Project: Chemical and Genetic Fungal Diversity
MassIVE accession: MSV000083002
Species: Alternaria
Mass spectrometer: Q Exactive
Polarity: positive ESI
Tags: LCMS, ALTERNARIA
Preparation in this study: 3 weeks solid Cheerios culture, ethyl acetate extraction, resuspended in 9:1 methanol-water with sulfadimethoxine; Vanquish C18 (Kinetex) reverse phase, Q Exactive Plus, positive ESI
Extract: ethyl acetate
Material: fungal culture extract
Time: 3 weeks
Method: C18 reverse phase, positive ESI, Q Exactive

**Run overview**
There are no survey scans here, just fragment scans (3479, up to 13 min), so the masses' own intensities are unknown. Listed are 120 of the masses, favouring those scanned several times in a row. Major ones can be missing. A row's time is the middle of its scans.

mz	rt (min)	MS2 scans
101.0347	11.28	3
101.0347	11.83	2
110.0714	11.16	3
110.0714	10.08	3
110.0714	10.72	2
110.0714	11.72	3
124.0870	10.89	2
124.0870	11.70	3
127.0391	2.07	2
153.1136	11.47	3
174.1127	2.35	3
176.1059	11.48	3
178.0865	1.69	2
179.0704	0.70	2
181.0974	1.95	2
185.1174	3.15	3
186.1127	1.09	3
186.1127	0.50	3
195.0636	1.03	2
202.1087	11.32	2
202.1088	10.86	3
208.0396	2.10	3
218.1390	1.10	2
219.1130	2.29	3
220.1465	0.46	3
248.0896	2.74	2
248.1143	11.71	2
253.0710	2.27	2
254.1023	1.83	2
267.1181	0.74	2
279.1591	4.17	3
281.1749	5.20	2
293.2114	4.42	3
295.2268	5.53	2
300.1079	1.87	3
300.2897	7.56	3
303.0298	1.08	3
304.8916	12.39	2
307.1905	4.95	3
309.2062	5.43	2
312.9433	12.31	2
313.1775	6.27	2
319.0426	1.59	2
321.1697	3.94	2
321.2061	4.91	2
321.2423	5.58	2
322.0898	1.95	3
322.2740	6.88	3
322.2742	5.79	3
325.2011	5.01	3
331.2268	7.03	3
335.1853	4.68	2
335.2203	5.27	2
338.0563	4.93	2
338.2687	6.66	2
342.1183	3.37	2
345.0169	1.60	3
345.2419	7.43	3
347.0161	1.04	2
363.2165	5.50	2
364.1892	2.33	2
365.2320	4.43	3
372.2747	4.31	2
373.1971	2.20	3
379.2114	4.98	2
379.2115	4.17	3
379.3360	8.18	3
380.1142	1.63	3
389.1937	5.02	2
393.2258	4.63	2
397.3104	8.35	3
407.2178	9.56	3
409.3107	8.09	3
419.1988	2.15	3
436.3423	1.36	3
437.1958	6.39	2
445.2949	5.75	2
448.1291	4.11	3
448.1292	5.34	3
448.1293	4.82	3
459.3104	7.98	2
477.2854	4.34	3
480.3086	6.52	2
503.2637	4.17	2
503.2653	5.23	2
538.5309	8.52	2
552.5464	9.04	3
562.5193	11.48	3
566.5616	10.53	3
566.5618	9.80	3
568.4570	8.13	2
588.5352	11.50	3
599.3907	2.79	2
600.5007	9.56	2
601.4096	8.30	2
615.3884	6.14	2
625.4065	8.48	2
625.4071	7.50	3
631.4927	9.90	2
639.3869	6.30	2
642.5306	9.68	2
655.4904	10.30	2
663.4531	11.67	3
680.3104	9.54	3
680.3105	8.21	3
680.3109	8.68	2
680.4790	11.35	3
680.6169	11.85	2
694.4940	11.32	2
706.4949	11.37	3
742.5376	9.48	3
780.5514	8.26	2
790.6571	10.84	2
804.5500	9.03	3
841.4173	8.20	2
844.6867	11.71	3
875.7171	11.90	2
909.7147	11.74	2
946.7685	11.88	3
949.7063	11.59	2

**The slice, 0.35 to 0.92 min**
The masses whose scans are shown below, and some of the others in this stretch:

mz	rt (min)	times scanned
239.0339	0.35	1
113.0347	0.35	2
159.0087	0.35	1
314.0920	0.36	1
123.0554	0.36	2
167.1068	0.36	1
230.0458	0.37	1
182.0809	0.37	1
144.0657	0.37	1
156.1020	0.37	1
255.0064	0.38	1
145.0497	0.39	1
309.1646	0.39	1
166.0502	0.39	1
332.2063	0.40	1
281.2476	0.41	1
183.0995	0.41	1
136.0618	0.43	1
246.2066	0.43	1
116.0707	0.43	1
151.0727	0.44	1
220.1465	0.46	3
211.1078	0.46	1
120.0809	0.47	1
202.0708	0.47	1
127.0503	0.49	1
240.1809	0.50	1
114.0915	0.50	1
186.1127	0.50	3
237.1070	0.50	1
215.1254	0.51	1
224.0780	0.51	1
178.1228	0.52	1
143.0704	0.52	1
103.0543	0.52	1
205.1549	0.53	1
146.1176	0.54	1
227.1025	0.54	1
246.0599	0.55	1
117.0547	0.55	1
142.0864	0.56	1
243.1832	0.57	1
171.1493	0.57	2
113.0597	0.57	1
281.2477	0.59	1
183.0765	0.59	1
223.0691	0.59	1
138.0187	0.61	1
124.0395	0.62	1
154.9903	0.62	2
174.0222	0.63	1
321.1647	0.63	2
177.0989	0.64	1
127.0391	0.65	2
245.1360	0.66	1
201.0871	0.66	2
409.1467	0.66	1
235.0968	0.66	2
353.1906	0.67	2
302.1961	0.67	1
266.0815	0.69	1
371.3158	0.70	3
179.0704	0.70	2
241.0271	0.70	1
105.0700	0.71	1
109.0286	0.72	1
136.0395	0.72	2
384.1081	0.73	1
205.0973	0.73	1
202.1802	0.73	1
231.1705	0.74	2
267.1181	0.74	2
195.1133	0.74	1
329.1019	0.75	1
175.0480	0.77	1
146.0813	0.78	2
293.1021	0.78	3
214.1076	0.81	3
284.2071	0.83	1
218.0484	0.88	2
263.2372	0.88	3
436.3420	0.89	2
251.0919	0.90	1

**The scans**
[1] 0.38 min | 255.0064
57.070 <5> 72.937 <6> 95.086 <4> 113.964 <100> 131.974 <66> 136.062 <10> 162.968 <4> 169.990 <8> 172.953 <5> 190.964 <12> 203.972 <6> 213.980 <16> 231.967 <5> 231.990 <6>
Reads as iron adduct ion (FeC8H11N2O4+). Confidence 0.81.

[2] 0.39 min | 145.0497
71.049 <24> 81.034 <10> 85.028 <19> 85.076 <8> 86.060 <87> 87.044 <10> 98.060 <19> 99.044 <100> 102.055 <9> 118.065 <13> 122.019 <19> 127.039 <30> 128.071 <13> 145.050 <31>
Ion formula C6H9O4+; adduct and structure open. A better scan would help confirm this. Confidence 0.97.
Annotated peaks: 145.050: precursor; 127.039: C6H7O3+ (H2O lost); 99.044: C5H7O2+ (CH2O2 lost); 87.044: C4H7O2+ (C2H2O2 lost); 85.028: C4H5O2+ (C2H4O2 lost); 81.034: C5H5O+ (CH2O2 + H2O lost); 71.049: C4H7O+ (C2H2O3 lost)

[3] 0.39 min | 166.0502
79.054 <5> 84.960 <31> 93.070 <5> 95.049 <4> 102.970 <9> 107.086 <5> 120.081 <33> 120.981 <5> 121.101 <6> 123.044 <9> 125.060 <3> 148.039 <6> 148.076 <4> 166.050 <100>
Ion formula C8H8NO3+; adduct and structure open. A better scan would help confirm this.

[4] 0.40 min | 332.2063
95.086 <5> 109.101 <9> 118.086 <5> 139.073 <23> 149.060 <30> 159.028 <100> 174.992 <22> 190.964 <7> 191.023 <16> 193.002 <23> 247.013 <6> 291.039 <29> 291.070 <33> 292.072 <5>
Tentative composition C16H30NO6+. A better scan would help confirm this.

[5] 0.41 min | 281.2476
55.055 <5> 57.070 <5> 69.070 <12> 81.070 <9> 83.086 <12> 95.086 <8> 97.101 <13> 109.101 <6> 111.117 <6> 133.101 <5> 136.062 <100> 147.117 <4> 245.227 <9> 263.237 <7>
Ion formula C18H33O2+; adduct and structure open. Some main peaks are unassigned, so the spectrum may be mixed.

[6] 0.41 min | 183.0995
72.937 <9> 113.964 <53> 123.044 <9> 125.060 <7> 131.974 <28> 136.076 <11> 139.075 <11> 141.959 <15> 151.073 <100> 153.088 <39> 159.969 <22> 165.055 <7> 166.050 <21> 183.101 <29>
Tentative composition C6H11N6O+. This ion alone may not settle the call.

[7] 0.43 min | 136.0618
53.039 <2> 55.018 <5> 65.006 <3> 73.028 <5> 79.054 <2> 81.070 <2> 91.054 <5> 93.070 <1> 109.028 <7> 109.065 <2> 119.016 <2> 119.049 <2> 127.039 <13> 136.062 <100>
Tentative composition C5H6N5+.

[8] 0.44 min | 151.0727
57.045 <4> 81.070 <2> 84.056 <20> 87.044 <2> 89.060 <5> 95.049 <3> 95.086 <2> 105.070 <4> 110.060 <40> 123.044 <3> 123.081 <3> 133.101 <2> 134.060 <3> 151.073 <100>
Tentative composition C7H12NaO2+. This ion alone may not settle the call.

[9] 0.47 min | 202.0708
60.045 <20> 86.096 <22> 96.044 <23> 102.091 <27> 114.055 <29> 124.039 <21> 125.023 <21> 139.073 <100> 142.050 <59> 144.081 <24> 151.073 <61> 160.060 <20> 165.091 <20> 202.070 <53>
Tentative composition C8H12NO5+. Confidence 0.79.
Annotated peaks: 202.070: precursor; 160.060: C6H10NO4+ (C2H2O lost); 142.050: C6H8NO3+ (C2H4O2 lost); 125.023: C6H5O3+ (C2H7NO2 lost); 124.039: C6H6NO2+ (C2H6O3 lost); 114.055: C5H8NO2+ (C3H4O3 lost); 102.091: C5H12NO+ (C3O4 lost); 96.044: C5H6NO+; 86.096: C5H12N+; 60.045: C2H6NO+
Structure candidates for C8H13NO6 [M+H-H2O]+, most likely first: CC(=O)NC1C(=O)OC(CO)C(O)C1O (0.18); something else (0.82)

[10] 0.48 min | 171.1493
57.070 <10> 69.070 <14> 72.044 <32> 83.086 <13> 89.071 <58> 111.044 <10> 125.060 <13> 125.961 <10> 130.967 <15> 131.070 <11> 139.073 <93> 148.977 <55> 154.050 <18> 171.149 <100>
Ion formula C9H19N2O+; adduct and structure open. A better scan would help confirm this.

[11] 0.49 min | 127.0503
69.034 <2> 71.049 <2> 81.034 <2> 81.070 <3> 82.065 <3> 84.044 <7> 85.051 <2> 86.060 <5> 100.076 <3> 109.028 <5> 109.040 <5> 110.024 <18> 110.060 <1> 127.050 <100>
Likely Thymine, Cc1cnc(O)nc1O (C5H6N2O2, [M+H]+). Confidence 0.85. Class: Diazines.
Annotated peaks: 127.050: precursor; 110.024: C5H4NO2+ (NH3 lost); 109.040: C5H5N2O+ (H2O lost); 84.044: C4H6NO+ (HNCO lost); 71.049: C4H7O+ (CN2O lost); 69.034: C4H5O+ (CH2N2O lost)
Structure candidates for C5H6N2O2 [M+H]+, most likely first: Thymine, Cc1cnc(O)nc1O (0.85); something else (0.15)

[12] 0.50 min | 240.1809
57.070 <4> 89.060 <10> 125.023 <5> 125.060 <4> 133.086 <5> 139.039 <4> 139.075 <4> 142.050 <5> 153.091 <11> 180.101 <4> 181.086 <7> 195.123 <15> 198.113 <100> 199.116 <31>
Tentative composition C10H26NO5+. A better scan would help confirm this. Some main peaks are unassigned, so the spectrum may be mixed.

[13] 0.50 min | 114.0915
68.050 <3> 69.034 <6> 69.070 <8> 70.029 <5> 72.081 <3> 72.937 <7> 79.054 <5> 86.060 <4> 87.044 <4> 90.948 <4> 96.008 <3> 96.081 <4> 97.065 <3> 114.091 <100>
Ion C6H12NO+, likely [M+H]+ of C6H11NO; structure open. Confidence 0.77.
Annotated peaks: 114.091: precursor; 97.065: C6H9O+ (NH3 lost); 96.081: C6H10N+ (H2O lost); 86.060: C4H8NO+ (C2H4 lost); 79.054: C6H7+ (H2O + NH3 lost); 72.081: C4H10N+ (C2H2O lost); 70.029: C3H4NO+ (C3H8 lost); 69.070: C5H9+ (CH3NO lost); 69.034: C4H5O+ (C2H7N lost); 68.050: C4H6N+ (C2H6O lost)
Structure candidates for C6H11NO [M+H]+, most likely first: Caprolactam, OC1=NCCCCC1 (0.25); 3-iminohexan-2-one, CCCC(=N)C(C)=O (0.05); something else (0.70)

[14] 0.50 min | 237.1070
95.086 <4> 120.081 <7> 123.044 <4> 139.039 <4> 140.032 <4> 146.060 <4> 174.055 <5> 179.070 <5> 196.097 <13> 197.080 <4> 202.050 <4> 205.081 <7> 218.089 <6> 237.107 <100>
Precursor loses CH4O to 205.081. Small ions: 146.060 C9H8NO+, 120.081 C8H10N+, 95.086 C7H11+.

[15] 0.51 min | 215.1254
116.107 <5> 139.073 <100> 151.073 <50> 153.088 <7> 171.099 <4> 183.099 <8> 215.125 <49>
Tentatively 2-N,4-N-bis(methoxymethyl)-1,3,5-triazine-2,4,6-triamine, COCNc1nc(N)nc(NCOC)n1 (C7H14N6O2, [M+H]+). Confidence 0.67.
Annotated peaks: 215.125: precursor; 183.099: C6H11N6O+ (CH4O lost)
Structure candidates for C7H14N6O2 [M+H]+, most likely first: 2-N,4-N-bis(methoxymethyl)-1,3,5-triazine-2,4,6-triamine, COCNc1nc(N)nc(NCOC)n1 (0.67); 2-N,2-N-bis(methoxymethyl)-1,3,5-triazine-2,4,6-triamine, COCN(COC)c1nc(N)nc(N)n1 (0.10); something else (0.23)

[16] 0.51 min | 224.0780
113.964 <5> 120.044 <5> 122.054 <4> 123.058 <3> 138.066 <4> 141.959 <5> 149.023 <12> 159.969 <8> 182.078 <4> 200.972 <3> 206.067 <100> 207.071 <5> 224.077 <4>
Ion C8H10N5O3+, likely [M+H]+ of C8H9N5O3; structure open. Confidence 0.81.
Annotated peaks: 224.077: precursor; 206.067: C8H8N5O2+ (H2O lost)

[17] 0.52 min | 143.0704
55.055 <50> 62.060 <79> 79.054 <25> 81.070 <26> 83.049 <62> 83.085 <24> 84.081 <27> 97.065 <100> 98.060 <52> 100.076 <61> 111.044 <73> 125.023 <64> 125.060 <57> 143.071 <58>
Precursor loses H2O to 125.060, CH4O to 111.044, CH2O2 to 97.065, C2H4O2 to 83.049. Small ions: 125.060 C7H9O2+, 111.044 C6H7O2+, 98.060 C5H8NO+, 97.065 C6H9O+, 83.085 C6H11+, 83.049 C5H7O+, 81.070 C6H9+, 79.054 C6H7+, 62.060 C2H8NO+, 55.055 C4H7+.

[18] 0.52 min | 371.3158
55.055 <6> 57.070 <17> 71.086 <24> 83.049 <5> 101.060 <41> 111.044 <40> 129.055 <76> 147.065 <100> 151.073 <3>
Di(2-ethylhexyl) adipate, C22H42O4, [M+H]+, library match (level 2). SMILES CCCCC(CC)COC(=O)CCCCC(=O)OCC(CC)CCCC.
Annotated peaks: 147.065: C6H11O4+; 129.055: C6H9O3+; 111.044: C6H7O2+; 101.060: C5H9O2+; 71.086: C5H11+; 57.070: C4H9+ from *CCCC; 55.055: C4H7+

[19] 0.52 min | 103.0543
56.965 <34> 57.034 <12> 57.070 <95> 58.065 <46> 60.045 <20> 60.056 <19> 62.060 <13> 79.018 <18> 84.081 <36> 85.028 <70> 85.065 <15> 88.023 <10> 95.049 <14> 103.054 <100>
No annotation.

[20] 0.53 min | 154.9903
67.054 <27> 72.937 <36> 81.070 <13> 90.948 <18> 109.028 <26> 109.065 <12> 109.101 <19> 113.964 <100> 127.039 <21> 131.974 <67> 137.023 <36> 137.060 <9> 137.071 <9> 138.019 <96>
Reads as iron adduct ion (FeC4H7N2O+). Confidence 0.92.

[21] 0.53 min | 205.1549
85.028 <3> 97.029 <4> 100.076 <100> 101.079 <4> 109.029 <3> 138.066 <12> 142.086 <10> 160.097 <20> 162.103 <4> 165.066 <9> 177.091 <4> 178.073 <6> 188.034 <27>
Ion formula C9H21N2O3+; adduct and structure open. Confidence 0.94.
Annotated peaks: 160.097: C7H14NO3+ (C2H7N lost); 142.086: C7H12NO2+; 100.076: C5H10NO+; 97.029: C5H5O2+

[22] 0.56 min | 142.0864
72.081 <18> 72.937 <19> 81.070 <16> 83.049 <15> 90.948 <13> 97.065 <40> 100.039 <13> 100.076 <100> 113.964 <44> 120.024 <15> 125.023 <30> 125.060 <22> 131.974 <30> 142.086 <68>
Ion formula C7H12NO2+; adduct and structure open. Confidence 0.99.
Annotated peaks: 142.086: precursor; 125.060: C7H9O2+ (NH3 lost); 100.076: C5H10NO+ (C2H2O lost); 100.039: C4H6NO2+ (C3H6 lost); 97.065: C6H9O+ (CH3NO lost); 83.049: C5H7O+ (C2H5NO lost); 81.070: C6H9+ (CH3NO2 lost); 72.081: C4H10N+ (C3H2O2 lost)

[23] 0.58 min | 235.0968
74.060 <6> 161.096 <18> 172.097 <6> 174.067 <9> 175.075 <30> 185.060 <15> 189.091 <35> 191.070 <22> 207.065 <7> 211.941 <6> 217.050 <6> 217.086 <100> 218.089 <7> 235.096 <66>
Ion C13H15O4+, likely [M+H]+ of C13H14O4; structure open. Confidence 0.82.
Annotated peaks: 235.096: precursor; 217.086: C13H13O3+ (H2O lost); 207.065: C11H11O4+ (C2H4 lost); 191.070: C11H11O3+ (C2H4O lost); 189.091: C12H13O2+ (CH2O2 lost); 185.060: C12H9O2+; 175.075: C11H11O2+ (C2H4O2 lost); 161.096: C11H13O+ (C2H2O3 lost)

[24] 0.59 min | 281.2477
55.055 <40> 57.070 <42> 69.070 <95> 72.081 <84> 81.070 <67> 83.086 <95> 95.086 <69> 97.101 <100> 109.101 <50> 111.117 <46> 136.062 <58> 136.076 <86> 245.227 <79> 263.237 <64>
Ion formula C18H33O2+; adduct and structure open. Confidence 1.00.
Annotated peaks: 263.237: C18H31O+ (H2O lost); 245.227: C18H29+ (2 H2O lost); 111.117: C8H15+; 109.101: C8H13+; 97.101: C7H13+; 95.086: C7H11+; 83.086: C6H11+; 81.070: C6H9+; 69.070: C5H9+; 57.070: C4H9+; 55.055: C4H7+

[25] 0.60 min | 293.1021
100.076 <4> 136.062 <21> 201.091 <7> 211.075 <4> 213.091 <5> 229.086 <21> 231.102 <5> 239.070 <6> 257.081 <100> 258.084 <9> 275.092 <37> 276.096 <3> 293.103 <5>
Formula C15H16O6, ion [M+H]+. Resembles Altenuene (C12=CC(O)C(O)CC1(C)OC(=O)c1c(O)cc(OC)cc12) but not peak for peak; possibly an isomer.
Annotated peaks: 293.103: precursor; 275.092: C15H15O5+ (H2O lost); 257.081: C15H13O4+ (2 H2O lost); 239.070: C15H11O3+ (3 H2O lost); 231.102: C14H15O3+ (CH2O3 lost); 229.086: C14H13O3+ (CH2O2 + H2O lost); 213.091: C14H13O2+ (CH4O4 lost); 211.075: C14H11O2+; 201.091: C13H13O2+ (C2H4O4 lost)

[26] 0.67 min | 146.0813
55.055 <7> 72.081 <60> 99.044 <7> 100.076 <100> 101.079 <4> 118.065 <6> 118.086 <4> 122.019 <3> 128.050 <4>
Level 3: related to the [M+H]+ ion of Gly-Val, CC(C)C(NC(=O)CN)C(=O)O, with -CH3N (-29.0265 Da). 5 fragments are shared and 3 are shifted. Formula C6H11NO3, [M+H]+. The link is tentative.
Annotated peaks: 118.086: C5H12NO2+ (CO lost); 100.076: C5H10NO+ (CH2O2 lost); 99.044: C5H7O2+ (CH5NO lost); 72.081: C4H10N+ (C2H2O3 lost); 55.055: C4H7+ (C2H5NO3 lost)

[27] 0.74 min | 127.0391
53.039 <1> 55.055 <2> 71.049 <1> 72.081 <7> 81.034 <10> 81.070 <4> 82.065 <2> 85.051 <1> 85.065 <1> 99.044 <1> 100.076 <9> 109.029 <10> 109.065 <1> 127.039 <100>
Ion formula C6H7O3+; adduct and structure open. Confidence 0.92.
Annotated peaks: 127.039: precursor; 109.029: C6H5O2+ (H2O lost); 99.044: C5H7O2+ (CO lost); 81.034: C5H5O+ (CH2O2 lost); 71.049: C4H7O+ (C2O2 lost); 55.055: C4H7+ (C2O3 lost); 53.039: C4H5+ (C2H2O3 lost)

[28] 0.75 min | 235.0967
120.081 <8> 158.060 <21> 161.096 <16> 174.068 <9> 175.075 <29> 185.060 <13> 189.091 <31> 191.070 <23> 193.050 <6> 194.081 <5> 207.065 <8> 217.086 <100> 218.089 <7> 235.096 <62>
Ion C13H15O4+, likely [M+H]+ of C13H14O4; structure open. Confidence 0.94.
Annotated peaks: 235.096: precursor; 217.086: C13H13O3+ (H2O lost); 207.065: C11H11O4+ (C2H4 lost); 193.050: C10H9O4+ (C3H6 lost); 191.070: C11H11O3+ (C2H4O lost); 189.091: C12H13O2+ (CH2O2 lost); 185.060: C12H9O2+; 175.075: C11H11O2+ (C2H4O2 lost); 161.096: C11H13O+ (C2H2O3 lost)

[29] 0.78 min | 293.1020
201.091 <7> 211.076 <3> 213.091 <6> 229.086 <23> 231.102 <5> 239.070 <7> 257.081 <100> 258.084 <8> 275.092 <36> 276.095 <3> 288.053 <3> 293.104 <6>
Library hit: Altenuene; C15H16O6; [M+H]+; COc1cc(O)c2c(c1)C1=CC(O)C(O)CC1(C)OC2=O.
Annotated peaks: 293.104: precursor; 275.092: C15H15O5+ (H2O lost); 257.081: C15H13O4+ (2 H2O lost); 239.070: C15H11O3+ (3 H2O lost); 231.102: C14H15O3+ (CH2O3 lost); 229.086: C14H13O3+ (CH2O2 + H2O lost); 213.091: C14H13O2+ (CH4O4 lost)

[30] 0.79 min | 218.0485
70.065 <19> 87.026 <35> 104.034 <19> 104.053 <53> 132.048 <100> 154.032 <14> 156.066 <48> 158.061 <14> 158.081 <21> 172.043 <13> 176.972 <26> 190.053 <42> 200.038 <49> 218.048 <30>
Tentative composition C8H12NO4S+. Confidence 0.78.
Annotated peaks: 218.048: precursor; 200.038: C8H10NO3S+ (H2O lost); 190.053: C7H12NO3S+ (CO lost); 172.043: C7H10NO2S+ (CH2O2 lost); 158.081: C7H12NO3+ (COS lost); 156.066: C7H10NO3+ (CH2OS lost); 154.032: C7H8NOS+ (CH2O2 + H2O lost); 132.048: C5H10NOS+ (C3H2O3 lost); 104.053: C4H10NS+; 104.034: C3H6NO3+; 87.026: C4H7S+; 70.065: C4H8N+

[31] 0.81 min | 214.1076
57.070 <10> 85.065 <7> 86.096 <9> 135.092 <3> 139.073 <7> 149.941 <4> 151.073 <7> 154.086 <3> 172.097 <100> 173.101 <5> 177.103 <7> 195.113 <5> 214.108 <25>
Ion formula C10H16NO4+; adduct and structure open. Confidence 1.00.
Annotated peaks: 214.108: precursor; 172.097: C8H14NO3+ (C2H2O lost); 86.096: C5H12N+; 85.065: C5H9O+; 57.070: C4H9+

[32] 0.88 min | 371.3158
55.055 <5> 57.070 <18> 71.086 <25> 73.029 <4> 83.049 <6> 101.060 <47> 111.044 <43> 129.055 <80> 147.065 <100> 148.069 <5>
Putatively Di(2-ethylhexyl) adipate (C22H42O4, [M+H]+): CCCCC(CC)COC(=O)CCCCC(=O)OCC(CC)CCCC.
Annotated peaks: 147.065: C6H11O4+; 129.055: C6H9O3+; 111.044: C6H7O2+; 101.060: C5H9O2+; 71.086: C5H11+; 57.070: C4H9+ from *CCCC; 55.055: C4H7+

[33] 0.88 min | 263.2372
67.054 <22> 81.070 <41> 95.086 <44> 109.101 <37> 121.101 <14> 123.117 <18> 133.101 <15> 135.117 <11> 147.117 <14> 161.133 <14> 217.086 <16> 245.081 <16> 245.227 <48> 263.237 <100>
Ion formula C18H31O+; adduct and structure open. Confidence 1.00. Class: Fatty Acyls.
Annotated peaks: 263.237: precursor; 245.227: C18H29+ (H2O lost); 161.133: C12H17+; 147.117: C11H15+; 135.117: C10H15+; 133.101: C10H13+; 123.117: C9H15+; 109.101: C8H13+; 95.086: C7H11+; 81.070: C6H9+; 67.054: C5H7+

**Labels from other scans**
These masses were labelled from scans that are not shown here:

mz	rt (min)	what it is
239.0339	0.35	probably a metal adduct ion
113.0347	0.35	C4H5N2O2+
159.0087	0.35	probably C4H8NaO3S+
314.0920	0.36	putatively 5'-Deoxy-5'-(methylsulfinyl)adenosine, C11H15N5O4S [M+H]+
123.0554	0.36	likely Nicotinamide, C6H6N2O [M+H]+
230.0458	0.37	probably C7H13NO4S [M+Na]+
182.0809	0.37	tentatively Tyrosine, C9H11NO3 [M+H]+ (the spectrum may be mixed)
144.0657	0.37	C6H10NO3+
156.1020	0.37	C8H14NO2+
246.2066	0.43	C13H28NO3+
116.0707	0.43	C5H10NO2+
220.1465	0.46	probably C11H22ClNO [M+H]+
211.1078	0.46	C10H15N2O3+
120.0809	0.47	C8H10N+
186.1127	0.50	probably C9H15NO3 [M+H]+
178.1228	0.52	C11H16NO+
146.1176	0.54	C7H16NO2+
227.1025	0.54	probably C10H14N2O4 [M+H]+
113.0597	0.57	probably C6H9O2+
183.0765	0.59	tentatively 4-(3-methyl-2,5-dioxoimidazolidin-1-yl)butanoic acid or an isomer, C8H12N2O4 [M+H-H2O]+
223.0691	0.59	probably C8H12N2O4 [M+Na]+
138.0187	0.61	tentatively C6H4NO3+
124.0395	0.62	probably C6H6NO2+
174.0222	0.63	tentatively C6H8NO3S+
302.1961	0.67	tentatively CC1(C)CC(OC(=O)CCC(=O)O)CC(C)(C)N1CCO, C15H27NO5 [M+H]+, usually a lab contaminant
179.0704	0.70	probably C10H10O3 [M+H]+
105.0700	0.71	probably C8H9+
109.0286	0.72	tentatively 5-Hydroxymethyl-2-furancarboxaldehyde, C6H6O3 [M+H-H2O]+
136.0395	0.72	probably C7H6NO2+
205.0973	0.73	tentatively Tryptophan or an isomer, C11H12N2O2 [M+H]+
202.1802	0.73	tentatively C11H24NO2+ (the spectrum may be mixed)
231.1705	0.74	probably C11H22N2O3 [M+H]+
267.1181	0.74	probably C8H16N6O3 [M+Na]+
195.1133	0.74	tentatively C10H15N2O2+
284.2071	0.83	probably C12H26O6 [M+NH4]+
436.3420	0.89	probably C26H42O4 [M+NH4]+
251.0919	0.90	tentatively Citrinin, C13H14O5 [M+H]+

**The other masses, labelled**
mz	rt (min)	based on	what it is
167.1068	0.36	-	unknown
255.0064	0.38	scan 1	probably an iron adduct ion
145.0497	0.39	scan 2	probably C6H9O4+
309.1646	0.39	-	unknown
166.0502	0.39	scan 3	probably C8H8NO3+
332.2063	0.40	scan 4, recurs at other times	tentatively C16H30NO6+ (perhaps background, or a peak's tail)
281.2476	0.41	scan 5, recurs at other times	probably C18H33O2+ (the spectrum may be mixed) (perhaps background, or a peak's tail)
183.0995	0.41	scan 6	tentatively C6H11N6O+
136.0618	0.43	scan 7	tentatively C5H6N5+
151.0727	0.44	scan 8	tentatively C7H12NaO2+
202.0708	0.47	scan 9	tentatively C8H12NO5+
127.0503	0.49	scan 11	likely Thymine, C5H6N2O2 [M+H]+
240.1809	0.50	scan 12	tentatively C10H26NO5+ (the spectrum may be mixed)
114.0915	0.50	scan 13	probably C6H11NO [M+H]+
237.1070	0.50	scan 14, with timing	probably [M+Na]+ of the molecule that gives 215.1254 (C7H14N6O2), usually a lab contaminant
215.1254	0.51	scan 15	tentatively 2-N,4-N-bis(methoxymethyl)-1,3,5-triazine-2,4,6-triamine, C7H14N6O2 [M+H]+, usually a lab contaminant
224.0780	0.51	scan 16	probably C8H9N5O3 [M+H]+
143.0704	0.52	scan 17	unknown
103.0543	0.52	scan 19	unknown
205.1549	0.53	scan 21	C9H21N2O3+
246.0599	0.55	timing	probably [M+Na]+ of the molecule that gives 224.0780 (C8H9N5O3)
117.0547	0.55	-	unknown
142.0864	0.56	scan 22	C7H12NO2+
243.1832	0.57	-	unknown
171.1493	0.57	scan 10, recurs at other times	probably C9H19N2O+ (perhaps background, or a peak's tail)
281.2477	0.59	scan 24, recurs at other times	C18H33O2+ (perhaps background, or a peak's tail)
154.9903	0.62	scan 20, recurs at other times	probably an iron adduct ion (perhaps background, or a peak's tail)
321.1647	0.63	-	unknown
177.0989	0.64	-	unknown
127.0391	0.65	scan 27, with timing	probably [M+H]+ of the molecule that gives 109.0286 (tentatively 5-Hydroxymethyl-2-furancarboxaldehyde)
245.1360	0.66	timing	probably [M+H]+ of the molecule that gives 267.1181 (C8H16N6O3)
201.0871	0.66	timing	probably [M+H]+ of the molecule that gives 183.0765 (C8H12N2O4)
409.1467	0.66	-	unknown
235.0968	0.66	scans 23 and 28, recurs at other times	probably C13H14O4 [M+H]+ (perhaps background, or a peak's tail)
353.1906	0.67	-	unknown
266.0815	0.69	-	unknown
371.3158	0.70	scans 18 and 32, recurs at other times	putatively Di(2-ethylhexyl) adipate, C22H42O4 [M+H]+, usually a lab contaminant (perhaps background, or a peak's tail)
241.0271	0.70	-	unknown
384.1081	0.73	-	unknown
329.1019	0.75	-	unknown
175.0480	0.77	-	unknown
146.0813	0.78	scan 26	probably C6H11NO3 [M+H]+
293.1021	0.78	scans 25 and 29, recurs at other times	putatively Altenuene, C15H16O6 [M+H]+ (perhaps background, or a peak's tail)
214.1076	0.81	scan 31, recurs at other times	C10H16NO4+ (perhaps background, or a peak's tail)
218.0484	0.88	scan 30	tentatively C8H12NO4S+
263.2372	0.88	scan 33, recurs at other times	C18H31O+ (perhaps background, or a peak's tail)

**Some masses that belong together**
- At 0.51 min, 2 masses probably come from one molecule, tentatively 2-N,4-N-bis(methoxymethyl)-1,3,5-triazine-2,4,6-triamine (C7H14N6O2), usually a lab contaminant: 215.1254 [M+H]+ and 237.1070 [M+Na]+.
- At 0.51 min, 2 masses probably come from one molecule, C8H9N5O3: 224.0780 [M+H]+ and 246.0599 [M+Na]+.
- At 0.59 min, 2 masses probably come from one molecule, tentatively 4-(3-methyl-2,5-dioxoimidazolidin-1-yl)butanoic acid or an isomer (C8H12N2O4): 183.0765 [M+H-H2O]+ and 201.0871 [M+H]+.
- At 0.72 min, 2 masses probably come from one molecule, tentatively 5-Hydroxymethyl-2-furancarboxaldehyde (C6H6O3): 109.0286 [M+H-H2O]+ and 127.0391 [M+H]+.
- At 0.74 min, 2 masses probably come from one molecule, C8H16N6O3: 267.1181 [M+Na]+ and 245.1360 [M+H]+.